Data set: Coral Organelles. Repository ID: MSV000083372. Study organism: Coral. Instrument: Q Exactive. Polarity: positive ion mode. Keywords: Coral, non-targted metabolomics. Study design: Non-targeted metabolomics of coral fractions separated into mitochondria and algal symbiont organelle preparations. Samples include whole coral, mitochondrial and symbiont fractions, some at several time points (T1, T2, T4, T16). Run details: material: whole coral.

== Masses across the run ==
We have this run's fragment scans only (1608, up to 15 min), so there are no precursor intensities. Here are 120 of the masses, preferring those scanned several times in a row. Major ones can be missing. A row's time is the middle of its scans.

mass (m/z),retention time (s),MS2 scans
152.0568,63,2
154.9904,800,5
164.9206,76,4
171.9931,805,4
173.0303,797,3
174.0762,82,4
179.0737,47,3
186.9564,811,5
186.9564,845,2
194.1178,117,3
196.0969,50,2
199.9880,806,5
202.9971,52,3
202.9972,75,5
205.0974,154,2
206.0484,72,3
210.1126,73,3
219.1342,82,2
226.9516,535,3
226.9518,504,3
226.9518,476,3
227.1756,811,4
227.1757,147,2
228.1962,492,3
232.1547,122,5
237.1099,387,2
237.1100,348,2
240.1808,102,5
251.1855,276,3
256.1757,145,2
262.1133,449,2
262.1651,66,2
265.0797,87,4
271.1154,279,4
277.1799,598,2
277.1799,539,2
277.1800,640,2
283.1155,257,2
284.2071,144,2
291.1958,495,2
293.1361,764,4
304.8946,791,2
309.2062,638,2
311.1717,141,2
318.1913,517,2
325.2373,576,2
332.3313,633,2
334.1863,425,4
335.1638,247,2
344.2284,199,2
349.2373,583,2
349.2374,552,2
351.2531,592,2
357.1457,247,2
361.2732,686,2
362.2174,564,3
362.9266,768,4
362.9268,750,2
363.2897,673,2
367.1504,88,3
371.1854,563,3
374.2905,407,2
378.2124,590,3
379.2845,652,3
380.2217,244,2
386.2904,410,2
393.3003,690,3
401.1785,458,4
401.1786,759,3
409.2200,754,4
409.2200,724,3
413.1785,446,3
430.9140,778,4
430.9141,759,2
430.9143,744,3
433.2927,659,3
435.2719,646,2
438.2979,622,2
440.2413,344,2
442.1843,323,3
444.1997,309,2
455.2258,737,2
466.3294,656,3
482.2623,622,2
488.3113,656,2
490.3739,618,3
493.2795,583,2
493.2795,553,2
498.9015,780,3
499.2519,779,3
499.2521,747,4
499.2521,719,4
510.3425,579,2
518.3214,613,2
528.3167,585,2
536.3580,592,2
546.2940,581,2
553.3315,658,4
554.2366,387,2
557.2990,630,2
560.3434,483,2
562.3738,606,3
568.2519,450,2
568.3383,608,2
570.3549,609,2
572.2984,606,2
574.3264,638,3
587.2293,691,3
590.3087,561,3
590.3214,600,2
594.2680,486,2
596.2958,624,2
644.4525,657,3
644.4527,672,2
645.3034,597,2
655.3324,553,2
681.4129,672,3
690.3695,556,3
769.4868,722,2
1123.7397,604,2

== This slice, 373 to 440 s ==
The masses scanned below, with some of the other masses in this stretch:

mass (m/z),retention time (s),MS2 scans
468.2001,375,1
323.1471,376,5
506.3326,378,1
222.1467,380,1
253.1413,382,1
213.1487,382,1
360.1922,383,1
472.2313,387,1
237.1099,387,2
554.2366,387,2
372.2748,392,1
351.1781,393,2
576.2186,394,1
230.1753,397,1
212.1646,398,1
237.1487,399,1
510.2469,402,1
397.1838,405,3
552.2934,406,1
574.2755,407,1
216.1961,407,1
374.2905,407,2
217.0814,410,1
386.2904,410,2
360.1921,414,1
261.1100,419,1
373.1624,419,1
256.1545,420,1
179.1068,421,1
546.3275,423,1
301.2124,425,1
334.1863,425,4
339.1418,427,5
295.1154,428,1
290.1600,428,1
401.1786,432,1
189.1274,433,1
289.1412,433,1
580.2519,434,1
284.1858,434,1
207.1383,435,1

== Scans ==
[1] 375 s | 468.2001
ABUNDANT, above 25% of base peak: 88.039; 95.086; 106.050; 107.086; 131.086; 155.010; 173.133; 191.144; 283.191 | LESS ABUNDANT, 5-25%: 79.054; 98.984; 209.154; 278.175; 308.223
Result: Formula candidates: C19H35NO10P+, score 0.71. Assuming C19H35NO10P+: fragments: 308.223 C18H30NO3+, 283.191 C16H27O4+, 278.175 C16H24NO3+, 209.154 C13H21O2+, 191.144 C13H19O+, 173.133 C13H17+, 155.010 C3H8O5P+, 131.086 C10H11+, 107.086 C8H11+, 106.050 C3H8NO3+, 98.984 H4O4P+, 95.086 C7H11+, 88.039 C3H6NO2+, 79.054 C6H7+.

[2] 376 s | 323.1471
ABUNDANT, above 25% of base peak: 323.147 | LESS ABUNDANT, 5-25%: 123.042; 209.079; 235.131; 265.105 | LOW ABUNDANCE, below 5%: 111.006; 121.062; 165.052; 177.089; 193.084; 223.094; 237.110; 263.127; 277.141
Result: Ion C15H24NaO6+, likely [M+Na]+ of C15H24O6; structure open. Confidence 0.91.
Fragment ions: 111.006 = C3H4NaO3+; 121.062 = C6H10NaO+; 123.042 = C5H8NaO2+; 165.052 = C7H10NaO3+; 177.089 = C9H14NaO2+; 193.084 = C9H14NaO3+; 209.079 = C9H14NaO4+; 223.094 = C10H16NaO4+; 235.131 = C12H20NaO3+; 237.110 = C11H18NaO4+; 265.105 = C12H18NaO5+; 277.141 = C14H22NaO4+; 323.147 = precursor

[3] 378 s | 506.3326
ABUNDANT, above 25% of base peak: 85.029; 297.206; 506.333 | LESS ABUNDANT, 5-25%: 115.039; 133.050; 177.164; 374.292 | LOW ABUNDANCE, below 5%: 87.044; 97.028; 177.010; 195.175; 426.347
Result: Mass differences fit C5H8O4 to 374.292. Formula candidates: C25H48NO9+, score 0.87. Assuming C25H48NO9+: assigned ions: 374.292 C20H40NO5+, 297.206 C17H29O4+, 195.175 C13H23O+, 177.164 C13H21+, 133.050 C5H9O4+, 115.039 C5H7O3+, 97.028 C5H5O2+, 87.044 C4H7O2+, 85.029 C4H5O2+.

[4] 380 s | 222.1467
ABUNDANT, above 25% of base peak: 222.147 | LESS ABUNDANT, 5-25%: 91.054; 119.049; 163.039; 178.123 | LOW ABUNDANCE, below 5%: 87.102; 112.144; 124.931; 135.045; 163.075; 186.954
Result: Ion formula probably C11H21NNaO2+.

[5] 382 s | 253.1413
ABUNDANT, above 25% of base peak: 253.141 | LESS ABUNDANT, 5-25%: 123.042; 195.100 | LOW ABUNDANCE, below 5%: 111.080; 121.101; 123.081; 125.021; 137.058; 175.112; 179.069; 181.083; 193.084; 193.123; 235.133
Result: By mass alone: 121.101 C9H13+, 111.080 C7H11O+.

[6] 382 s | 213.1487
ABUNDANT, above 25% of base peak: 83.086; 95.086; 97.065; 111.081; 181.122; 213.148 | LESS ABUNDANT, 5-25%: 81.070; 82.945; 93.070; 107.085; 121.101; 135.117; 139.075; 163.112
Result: Ion formula C12H21O3+; adduct and structure open. Confidence 1.00.
Fragment ions: 81.070 = C6H9+; 83.086 = C6H11+; 93.070 = C7H9+; 95.086 = C7H11+; 97.065 = C6H9O+; 107.085 = C8H11+; 111.081 = C7H11O+; 121.101 = C9H13+; 135.117 = C10H15+; 139.075 = C8H11O2+; 163.112 = C11H15O+; 181.122 = C11H17O2+; 213.148 = precursor

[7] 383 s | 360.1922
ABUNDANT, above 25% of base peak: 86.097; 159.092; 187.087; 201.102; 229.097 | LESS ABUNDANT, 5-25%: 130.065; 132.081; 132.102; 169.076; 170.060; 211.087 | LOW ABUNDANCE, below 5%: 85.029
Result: Tentatively CCCCC(NC(=O)C(Cc1c[nH]c2ccccc12)NC(C)=O)C(=O)O or a related isomer (C19H25N3O4, [M+H]+). Confidence 0.52. Likely class: Carboxylic acids and derivatives.
Fragment ions: 85.029 = C4H5O2+; 86.097 = C5H12N+; 130.065 = C9H8N+; 132.081 = C9H10N+; 132.102 = C6H14NO2+; 159.092 = C10H11N2+; 169.076 = C11H9N2+; 170.060 = C11H8NO+; 187.087 = C11H11N2O+; 201.102 = C12H13N2O+; 211.087 = C13H11N2O+; 229.097 = C13H13N2O2+

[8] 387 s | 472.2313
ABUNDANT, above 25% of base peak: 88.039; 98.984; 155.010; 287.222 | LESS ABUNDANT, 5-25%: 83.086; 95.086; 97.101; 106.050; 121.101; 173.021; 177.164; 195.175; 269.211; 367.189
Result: Formula candidates: C19H39NO10P+, score 0.73; C24H35NNaO7+, score 0.14. Assuming C19H39NO10P+: peaks explained: 367.189 C16H32O7P+, 287.222 C16H31O4+, 269.211 C16H29O3+, 195.175 C13H23O+, 177.164 C13H21+, 173.021 C3H10O6P+, 155.010 C3H8O5P+, 121.101 C9H13+, 106.050 C3H8NO3+, 98.984 H4O4P+, 97.101 C7H13+, 95.086 C7H11+, 88.039 C3H6NO2+, 83.086 C6H11+.

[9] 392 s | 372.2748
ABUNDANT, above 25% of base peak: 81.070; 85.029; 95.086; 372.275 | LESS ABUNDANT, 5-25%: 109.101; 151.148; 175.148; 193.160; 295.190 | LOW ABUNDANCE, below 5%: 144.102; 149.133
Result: CAR 13:1;O, C20H37NO5, [M+H]+; acylcarnitine by its class-specific fragments.
Fragment ions: 81.070 = C6H9+; 85.029 = C4H5O2+; 95.086 = C7H11+; 109.101 = C8H13+; 144.102 = C7H14NO2+; 149.133 = C11H17+; 151.148 = C11H19+; 175.148 = C13H19+; 295.190 = C17H27O4+; 372.275 = precursor

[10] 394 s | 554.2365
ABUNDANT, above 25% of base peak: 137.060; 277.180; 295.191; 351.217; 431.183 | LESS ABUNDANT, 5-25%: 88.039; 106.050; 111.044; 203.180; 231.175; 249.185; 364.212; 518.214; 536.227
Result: Formula candidates: C23H41NO12P+, score 0.73; C28H37NNaO9+, score 0.24. If right, neutral C23H40NO12P, [M+H]+. Assuming C23H41NO12P+: fragment formulas: 536.227 C23H39NO11P+, 518.214 C23H37NO10P+, 431.183 C20H32O8P+, 364.212 C20H30NO5+, 351.217 C20H31O5+, 295.191 C17H27O4+, 277.180 C17H25O3+, 249.185 C16H25O2+, 231.175 C16H23O+, 203.180 C15H23+, 137.060 C8H9O2+, 111.044 C6H7O2+, 106.050 C3H8NO3+, 88.039 C3H6NO2+.

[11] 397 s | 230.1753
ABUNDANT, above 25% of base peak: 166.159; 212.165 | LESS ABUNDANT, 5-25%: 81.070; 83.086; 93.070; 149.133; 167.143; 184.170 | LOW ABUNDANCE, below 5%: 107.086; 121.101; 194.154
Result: Ion C12H24NO3+, likely [M+H]+ of C12H23NO3; structure open. Confidence 0.98. Likely class: Fatty Acyls.
Chance of each structure for C12H23NO3 [M+H]+: 12-amino-12-oxododecanoic acid, NC(=O)CCCCCCCCCCC(=O)O (in silico) (0.21); other (0.79)
Fragment ions: 81.070 = C6H9+; 83.086 = C6H11+; 93.070 = C7H9+; 107.086 = C8H11+; 121.101 = C9H13+; 149.133 = C11H17+; 166.159 = C11H20N+; 167.143 = C11H19O+; 184.170 = C11H22NO+; 194.154 = C12H20NO+; 212.165 = C12H22NO2+

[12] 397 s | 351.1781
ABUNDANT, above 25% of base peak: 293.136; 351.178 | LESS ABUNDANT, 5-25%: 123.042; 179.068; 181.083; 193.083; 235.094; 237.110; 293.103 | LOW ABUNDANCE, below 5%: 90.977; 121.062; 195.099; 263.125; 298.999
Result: Ion C17H28NaO6+, likely [M+Na]+ of C17H28O6; structure open. Confidence 0.91.
Chance of each structure for C17H28O6 [M+Na]+: CC(=O)OC1C2OC(C)(C)OC2CCC12OC(C)(C)OC2(C)C (0.12); CC(C)C=CC1(O)C(C2COC(C)(C)O2)OC2OC(C)(C)OC21 (0.05); other (0.83)
Fragment ions: 121.062 = C6H10NaO+; 123.042 = C5H8NaO2+; 179.068 = C8H12NaO3+; 181.083 = C8H14NaO3+; 193.083 = C9H14NaO3+; 195.099 = C9H16NaO3+; 235.094 = C11H16NaO4+; 237.110 = C11H18NaO4+; 263.125 = C13H20NaO4+; 293.136 = C14H22NaO5+; 351.178 = precursor

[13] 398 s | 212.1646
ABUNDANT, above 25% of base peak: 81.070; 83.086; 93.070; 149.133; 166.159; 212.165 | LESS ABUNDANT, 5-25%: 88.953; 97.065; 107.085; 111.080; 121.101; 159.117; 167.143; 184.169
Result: Appears at about the same time as scan 11, and the two masses fit one molecule, C12H23NO3, as [M+H]+ there and [M+H-H2O]+ here. That would make the ion C12H22NO2+.
Fragment ions: 81.070 = C6H9+; 83.086 = C6H11+; 93.070 = C7H9+; 97.065 = C6H9O+; 107.085 = C8H11+; 111.080 = C7H11O+; 121.101 = C9H13+; 149.133 = C11H17+; 159.117 = C12H15+; 166.159 = C11H20N+; 167.143 = C11H19O+; 184.169 = C11H22NO+; 212.165 = precursor

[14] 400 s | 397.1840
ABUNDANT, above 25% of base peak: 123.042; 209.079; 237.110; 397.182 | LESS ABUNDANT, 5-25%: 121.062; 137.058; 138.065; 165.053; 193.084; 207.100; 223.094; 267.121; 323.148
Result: Ion C18H30NaO8+, likely [M+Na]+ of C18H30O8; structure open. Confidence 0.98.
Fragment ions: 121.062 = C6H10NaO+; 123.042 = C5H8NaO2+; 137.058 = C6H10NaO2+; 165.053 = C7H10NaO3+; 193.084 = C9H14NaO3+; 207.100 = C10H16NaO3+; 209.079 = C9H14NaO4+; 223.094 = C10H16NaO4+; 237.110 = C11H18NaO4+; 267.121 = C12H20NaO5+; 323.148 = C15H24NaO6+; 397.182 = precursor

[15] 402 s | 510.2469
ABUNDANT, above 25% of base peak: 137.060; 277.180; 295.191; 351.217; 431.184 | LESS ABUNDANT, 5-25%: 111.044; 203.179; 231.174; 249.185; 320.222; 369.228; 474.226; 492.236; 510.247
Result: Mass differences fit H2O to 492.236, 2 H2O to 474.226. Formula candidates: C27H37NNaO7+, score 0.55; C29H36NO7+, score 0.38. If right, neutral C27H37NO7, [M+Na]+. Assuming C27H37NNaO7+: peaks explained: 492.236 C27H35NNaO6+, 369.228 C20H33O6+, 351.217 C20H31O5+, 320.222 C19H30NO3+, 295.191 C17H27O4+, 277.180 C17H25O3+, 249.185 C16H25O2+, 231.174 C16H23O+, 203.179 C15H23+, 137.060 C8H9O2+, 111.044 C6H7O2+.

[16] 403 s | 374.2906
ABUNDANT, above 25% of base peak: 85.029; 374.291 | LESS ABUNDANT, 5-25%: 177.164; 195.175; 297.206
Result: Lipid: CAR 13:0;O (C20H39NO5, [M+H]+). Only the carbons, unsaturation and extra oxygens of the chain are known.
Fragment ions: 85.029 = C4H5O2+; 177.164 = C13H21+; 195.175 = C13H23O+; 297.206 = C17H29O4+; 374.291 = precursor

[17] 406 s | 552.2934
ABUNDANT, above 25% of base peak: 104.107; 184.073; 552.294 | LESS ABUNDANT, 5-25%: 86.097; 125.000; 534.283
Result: Formula candidates: C30H43NNaO7+, score 0.82. If right, neutral C30H43NO7, [M+Na]+. Assuming C30H43NNaO7+: fragment formulas: 534.283 C30H41NNaO6+, 104.107 C5H14NO+, 86.097 C5H12N+.

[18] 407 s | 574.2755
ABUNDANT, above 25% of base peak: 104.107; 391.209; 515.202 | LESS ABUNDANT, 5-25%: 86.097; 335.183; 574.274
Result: Mass differences fit C3H9N to 515.202. By mass alone: 104.107 C5H14NO+, 86.097 C5H12N+. Possible markers: 104.107 (choline). Formula candidates: C25H46NNaO10P+, score 0.35; C29H40N3O9+, score 0.11.

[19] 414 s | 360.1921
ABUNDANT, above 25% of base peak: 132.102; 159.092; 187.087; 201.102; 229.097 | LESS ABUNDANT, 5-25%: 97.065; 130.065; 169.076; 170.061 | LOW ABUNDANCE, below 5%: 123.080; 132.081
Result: Tentatively CCCCC(NC(=O)C(Cc1c[nH]c2ccccc12)NC(C)=O)C(=O)O or a related isomer (C19H25N3O4, [M+H]+). Confidence 0.52. Likely class: Carboxylic acids and derivatives.
Fragment ions: 97.065 = C6H9O+; 123.080 = C8H11O+; 130.065 = C9H8N+; 132.081 = C9H10N+; 132.102 = C6H14NO2+; 159.092 = C10H11N2+; 169.076 = C11H9N2+; 170.061 = C11H8NO+; 187.087 = C11H11N2O+; 201.102 = C12H13N2O+; 229.097 = C13H13N2O2+

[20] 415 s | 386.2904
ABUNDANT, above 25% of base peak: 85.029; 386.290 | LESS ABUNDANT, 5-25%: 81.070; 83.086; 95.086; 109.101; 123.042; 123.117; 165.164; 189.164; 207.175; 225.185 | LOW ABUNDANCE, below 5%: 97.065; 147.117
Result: Level 3: CAR 14:1;O | C21H39NO5 | [M+H]+. Only the carbons, unsaturation and extra oxygens of the chain are known.
Fragment ions: 81.070 = C6H9+; 83.086 = C6H11+; 85.029 = C4H5O2+; 95.086 = C7H11+; 97.065 = C6H9O+; 109.101 = C8H13+; 123.117 = C9H15+; 147.117 = C11H15+; 165.164 = C12H21+; 189.164 = C14H21+; 207.175 = C14H23O+; 225.185 = C14H25O2+; 386.290 = precursor

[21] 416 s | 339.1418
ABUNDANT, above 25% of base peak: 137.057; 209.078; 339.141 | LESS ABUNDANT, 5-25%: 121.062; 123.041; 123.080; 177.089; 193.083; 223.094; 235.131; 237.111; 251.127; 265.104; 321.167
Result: Ion C15H24NaO7+, likely [M+Na]+ of C15H24O7; structure open. Confidence 0.91.
Fragment ions: 121.062 = C6H10NaO+; 123.041 = C5H8NaO2+; 123.080 = C8H11O+; 137.057 = C6H10NaO2+; 177.089 = C9H14NaO2+; 193.083 = C9H14NaO3+; 209.078 = C9H14NaO4+; 223.094 = C10H16NaO4+; 235.131 = C12H20NaO3+; 237.111 = C13H17O4+; 251.127 = C14H19O4+; 265.104 = C12H18NaO5+; 339.141 = precursor

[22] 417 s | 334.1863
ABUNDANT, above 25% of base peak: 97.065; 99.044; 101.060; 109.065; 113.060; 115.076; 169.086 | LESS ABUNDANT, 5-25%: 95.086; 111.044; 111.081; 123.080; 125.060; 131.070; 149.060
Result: Ion C15H28NO7+, likely [M+NH4]+ of C15H24O7; structure open. Confidence 0.92.
Fragment ions: 95.086 = C7H11+; 97.065 = C6H9O+; 99.044 = C5H7O2+; 101.060 = C5H9O2+; 109.065 = C7H9O+; 111.044 = C6H7O2+; 111.081 = C7H11O+; 113.060 = C6H9O2+; 115.076 = C6H11O2+; 123.080 = C8H11O+; 125.060 = C7H9O2+; 131.070 = C6H11O3+; 149.060 = C9H9O2+; 169.086 = C9H13O3+

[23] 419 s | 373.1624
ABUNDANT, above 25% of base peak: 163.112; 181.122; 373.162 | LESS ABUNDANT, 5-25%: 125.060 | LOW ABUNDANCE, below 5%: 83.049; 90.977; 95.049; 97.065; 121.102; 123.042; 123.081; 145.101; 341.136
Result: Ion formula probably C19H26NaO6+. Another ion of the same compound would help confirm this. Confidence 0.81.
Fragment ions: 83.049 = C5H7O+; 95.049 = C6H7O+; 97.065 = C6H9O+; 121.102 = C9H13+; 123.042 = C5H8NaO2+; 123.081 = C8H11O+; 125.060 = C7H9O2+; 145.101 = C11H13+; 163.112 = C11H15O+; 181.122 = C11H17O2+; 341.136 = C18H22NaO5+; 373.162 = precursor

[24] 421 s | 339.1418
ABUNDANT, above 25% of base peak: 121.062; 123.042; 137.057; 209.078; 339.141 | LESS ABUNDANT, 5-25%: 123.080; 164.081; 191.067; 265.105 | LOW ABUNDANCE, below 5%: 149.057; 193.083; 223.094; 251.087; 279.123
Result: Ion C15H24NaO7+, likely [M+Na]+ of C15H24O7; structure open. Confidence 0.93.
Fragment ions: 121.062 = C6H10NaO+; 123.042 = C5H8NaO2+; 123.080 = C8H11O+; 137.057 = C6H10NaO2+; 149.057 = C7H10NaO2+; 191.067 = C9H12NaO3+; 193.083 = C9H14NaO3+; 209.078 = C9H14NaO4+; 223.094 = C10H16NaO4+; 265.105 = C12H18NaO5+; 279.123 = C15H19O5+; 339.141 = precursor

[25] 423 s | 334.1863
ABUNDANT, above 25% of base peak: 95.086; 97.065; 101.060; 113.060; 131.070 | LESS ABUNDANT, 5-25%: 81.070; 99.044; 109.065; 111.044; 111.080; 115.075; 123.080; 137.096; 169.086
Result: Ion C15H28NO7+, likely [M+NH4]+ of C15H24O7; structure open. Confidence 0.89.
Chance of each structure for C15H24O7 [M+NH4]+: CC1(C)OCC(C2OC(C)(C)OC2C2OC(C)(C)OC2=O)O1 (0.11); other (0.89)
Fragment ions: 81.070 = C6H9+; 95.086 = C7H11+; 97.065 = C6H9O+; 99.044 = C5H7O2+; 101.060 = C5H9O2+; 109.065 = C7H9O+; 111.044 = C6H7O2+; 111.080 = C7H11O+; 113.060 = C6H9O2+; 115.075 = C6H11O2+; 123.080 = C8H11O+; 131.070 = C6H11O3+; 137.096 = C9H13O+; 169.086 = C9H13O3+

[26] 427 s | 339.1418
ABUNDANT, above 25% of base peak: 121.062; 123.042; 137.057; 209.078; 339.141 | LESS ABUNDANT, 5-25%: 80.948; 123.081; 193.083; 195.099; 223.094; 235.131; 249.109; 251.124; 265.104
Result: Ion C15H24NaO7+, likely [M+Na]+ of C15H24O7; structure open. Confidence 0.92.
Fragment ions: 121.062 = C6H10NaO+; 123.042 = C5H8NaO2+; 123.081 = C8H11O+; 137.057 = C6H10NaO2+; 193.083 = C9H14NaO3+; 195.099 = C9H16NaO3+; 209.078 = C9H14NaO4+; 223.094 = C10H16NaO4+; 235.131 = C12H20NaO3+; 265.104 = C12H18NaO5+; 339.141 = precursor

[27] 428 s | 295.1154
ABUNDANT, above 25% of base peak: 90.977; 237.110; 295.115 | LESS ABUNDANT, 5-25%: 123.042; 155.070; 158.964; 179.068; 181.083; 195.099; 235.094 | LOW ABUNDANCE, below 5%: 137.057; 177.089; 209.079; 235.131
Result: Ion C13H20NaO6+, likely [M+Na]+ of C13H20O6; structure open. Confidence 0.86.
Chance of each structure for C13H20O6 [M+Na]+: CC(=O)OC1CCC2(C)OC(=O)OCC2OC1(C)C (0.06); CC(=O)OCC(=O)CCCC12OCC(C)(CO1)CO2 (0.05); CC(=O)OC1C(C)OC2OCC(C)C2C1OC(C)=O (0.04); COC1CCC(=O)OC(C)CC(OC(C)=O)C(=O)C1 (0.04); (6-acetyl-2-acetyloxy-4,5-dimethyloxan-3-yl) acetate, CC(=O)OC1OC(C(C)=O)C(C)C(C)C1OC(C)=O (0.03); other (0.78)
Fragment ions: 123.042 = C5H8NaO2+; 137.057 = C6H10NaO2+; 155.070 = C8H11O3+; 177.089 = C9H14NaO2+; 179.068 = C8H12NaO3+; 181.083 = C8H14NaO3+; 195.099 = C9H16NaO3+; 209.079 = C9H14NaO4+; 235.094 = C11H16NaO4+; 237.110 = C11H18NaO4+; 295.115 = precursor

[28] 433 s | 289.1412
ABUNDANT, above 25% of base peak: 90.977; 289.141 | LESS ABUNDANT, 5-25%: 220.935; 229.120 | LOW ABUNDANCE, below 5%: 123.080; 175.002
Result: Ion formula C15H22NaO4+; adduct and structure open. Another ion of the same compound would help confirm this.

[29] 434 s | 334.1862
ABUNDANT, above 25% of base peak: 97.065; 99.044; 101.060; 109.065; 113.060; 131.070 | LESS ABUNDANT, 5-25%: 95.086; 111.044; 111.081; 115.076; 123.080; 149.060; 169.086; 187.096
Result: Ion C15H28NO7+, likely [M+NH4]+ of C15H24O7; structure open. Confidence 0.88.
Chance of each structure for C15H24O7 [M+NH4]+: CC1(C)OCC(C2OC(C)(C)OC2C2OC(C)(C)OC2=O)O1 (0.11); other (0.89)
Fragment ions: 95.086 = C7H11+; 97.065 = C6H9O+; 99.044 = C5H7O2+; 101.060 = C5H9O2+; 109.065 = C7H9O+; 111.044 = C6H7O2+; 111.081 = C7H11O+; 113.060 = C6H9O2+; 115.076 = C6H11O2+; 123.080 = C8H11O+; 131.070 = C6H11O3+; 149.060 = C9H9O2+; 169.086 = C9H13O3+; 187.096 = C9H15O4+

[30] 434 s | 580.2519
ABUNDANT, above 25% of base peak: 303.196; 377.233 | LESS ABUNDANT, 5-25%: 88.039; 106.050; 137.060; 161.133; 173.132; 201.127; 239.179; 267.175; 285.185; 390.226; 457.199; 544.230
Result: Ion formula probably C25H43NO12P+. Confidence 0.59.
Fragment ions: 88.039 = C3H6NO2+; 106.050 = C3H8NO3+; 137.060 = C8H9O2+; 161.133 = C12H17+; 173.132 = C13H17+; 201.127 = C14H17O+; 239.179 = C18H23+; 267.175 = C19H23O+; 285.185 = C19H25O2+; 303.196 = C19H27O3+; 377.233 = C22H33O5+; 457.199 = C22H34O8P+; 544.230 = C25H39NO10P+

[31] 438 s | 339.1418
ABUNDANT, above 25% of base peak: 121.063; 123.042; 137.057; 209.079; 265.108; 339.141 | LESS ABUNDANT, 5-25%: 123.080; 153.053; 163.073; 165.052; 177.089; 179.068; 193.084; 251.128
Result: Ion C15H24NaO7+, likely [M+Na]+ of C15H24O7; structure open. Confidence 0.92.
Fragment ions: 121.063 = C6H10NaO+; 123.042 = C5H8NaO2+; 123.080 = C8H11O+; 137.057 = C6H10NaO2+; 153.053 = C6H10NaO3+; 163.073 = C8H12NaO2+; 165.052 = C7H10NaO3+; 177.089 = C9H14NaO2+; 179.068 = C8H12NaO3+; 193.084 = C9H14NaO3+; 209.079 = C9H14NaO4+; 251.128 = C14H19O4+; 265.108 = C14H17O5+; 339.141 = precursor

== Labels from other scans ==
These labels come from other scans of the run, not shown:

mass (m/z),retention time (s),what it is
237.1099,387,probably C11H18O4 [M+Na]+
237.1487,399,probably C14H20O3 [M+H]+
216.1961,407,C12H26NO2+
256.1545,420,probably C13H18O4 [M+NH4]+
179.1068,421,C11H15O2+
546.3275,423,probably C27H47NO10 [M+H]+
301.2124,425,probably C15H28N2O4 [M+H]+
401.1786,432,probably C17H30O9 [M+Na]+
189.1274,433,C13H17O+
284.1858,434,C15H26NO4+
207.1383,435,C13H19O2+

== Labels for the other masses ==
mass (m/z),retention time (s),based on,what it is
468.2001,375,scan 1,unknown
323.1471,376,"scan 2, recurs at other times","probably C15H24O6 [M+Na]+ (perhaps background, or a peak's tail)"
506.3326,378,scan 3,unknown
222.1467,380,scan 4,tentatively C11H21NNaO2+
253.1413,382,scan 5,unknown
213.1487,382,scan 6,C12H21O3+
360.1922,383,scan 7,"tentatively CCCCC(NC(=O)C(Cc1c[nH]c2ccccc12)NC(C)=O)C(=O)O or an isomer, C19H25N3O4 [M+H]+"
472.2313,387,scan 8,unknown
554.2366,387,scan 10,unknown
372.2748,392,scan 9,"CAR 13:1;O, C20H37NO5 [M+H]+"
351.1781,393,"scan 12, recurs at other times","probably C17H28O6 [M+Na]+ (perhaps background, or a peak's tail)"
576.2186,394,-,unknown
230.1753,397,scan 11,probably C12H23NO3 [M+H]+
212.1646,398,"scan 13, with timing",probably [M+H-H2O]+ of the molecule that gives 230.1753 (C12H23NO3)
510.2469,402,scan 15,unknown
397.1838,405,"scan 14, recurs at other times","probably C18H30O8 [M+Na]+ (perhaps background, or a peak's tail)"
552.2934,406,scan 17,unknown
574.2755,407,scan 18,unknown
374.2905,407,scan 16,"CAR 13:0;O, C20H39NO5 [M+H]+"
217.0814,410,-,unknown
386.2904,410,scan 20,"CAR 14:1;O, C21H39NO5 [M+H]+"
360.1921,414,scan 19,"tentatively CCCCC(NC(=O)C(Cc1c[nH]c2ccccc12)NC(C)=O)C(=O)O or an isomer, C19H25N3O4 [M+H]+"
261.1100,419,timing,probably [M+Na]+ of the molecule that gives 256.1545 (C13H18O4)
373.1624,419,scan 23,tentatively C19H26NaO6+
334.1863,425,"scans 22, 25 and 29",probably C15H24O7 [M+NH4]+
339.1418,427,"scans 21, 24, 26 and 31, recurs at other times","probably C15H24O7 [M+Na]+ (perhaps background, or a peak's tail)"
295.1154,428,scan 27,probably C13H20O6 [M+Na]+
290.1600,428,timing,probably [M+NH4]+ of the molecule that gives 295.1154 (C13H20O6)
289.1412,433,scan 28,probably C15H22NaO4+
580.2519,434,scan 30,tentatively C25H43NO12P+

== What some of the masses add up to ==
- At 397 s, 2 masses probably come from one molecule, C12H23NO3: 230.1753 [M+H]+ and 212.1646 [M+H-H2O]+.
- At 420 s, 2 masses probably come from one molecule, C13H18O4: 256.1545 [M+NH4]+ and 261.1100 [M+Na]+.
- At 428 s, 2 masses probably come from one molecule, C13H20O6: 295.1154 [M+Na]+ and 290.1600 [M+NH4]+.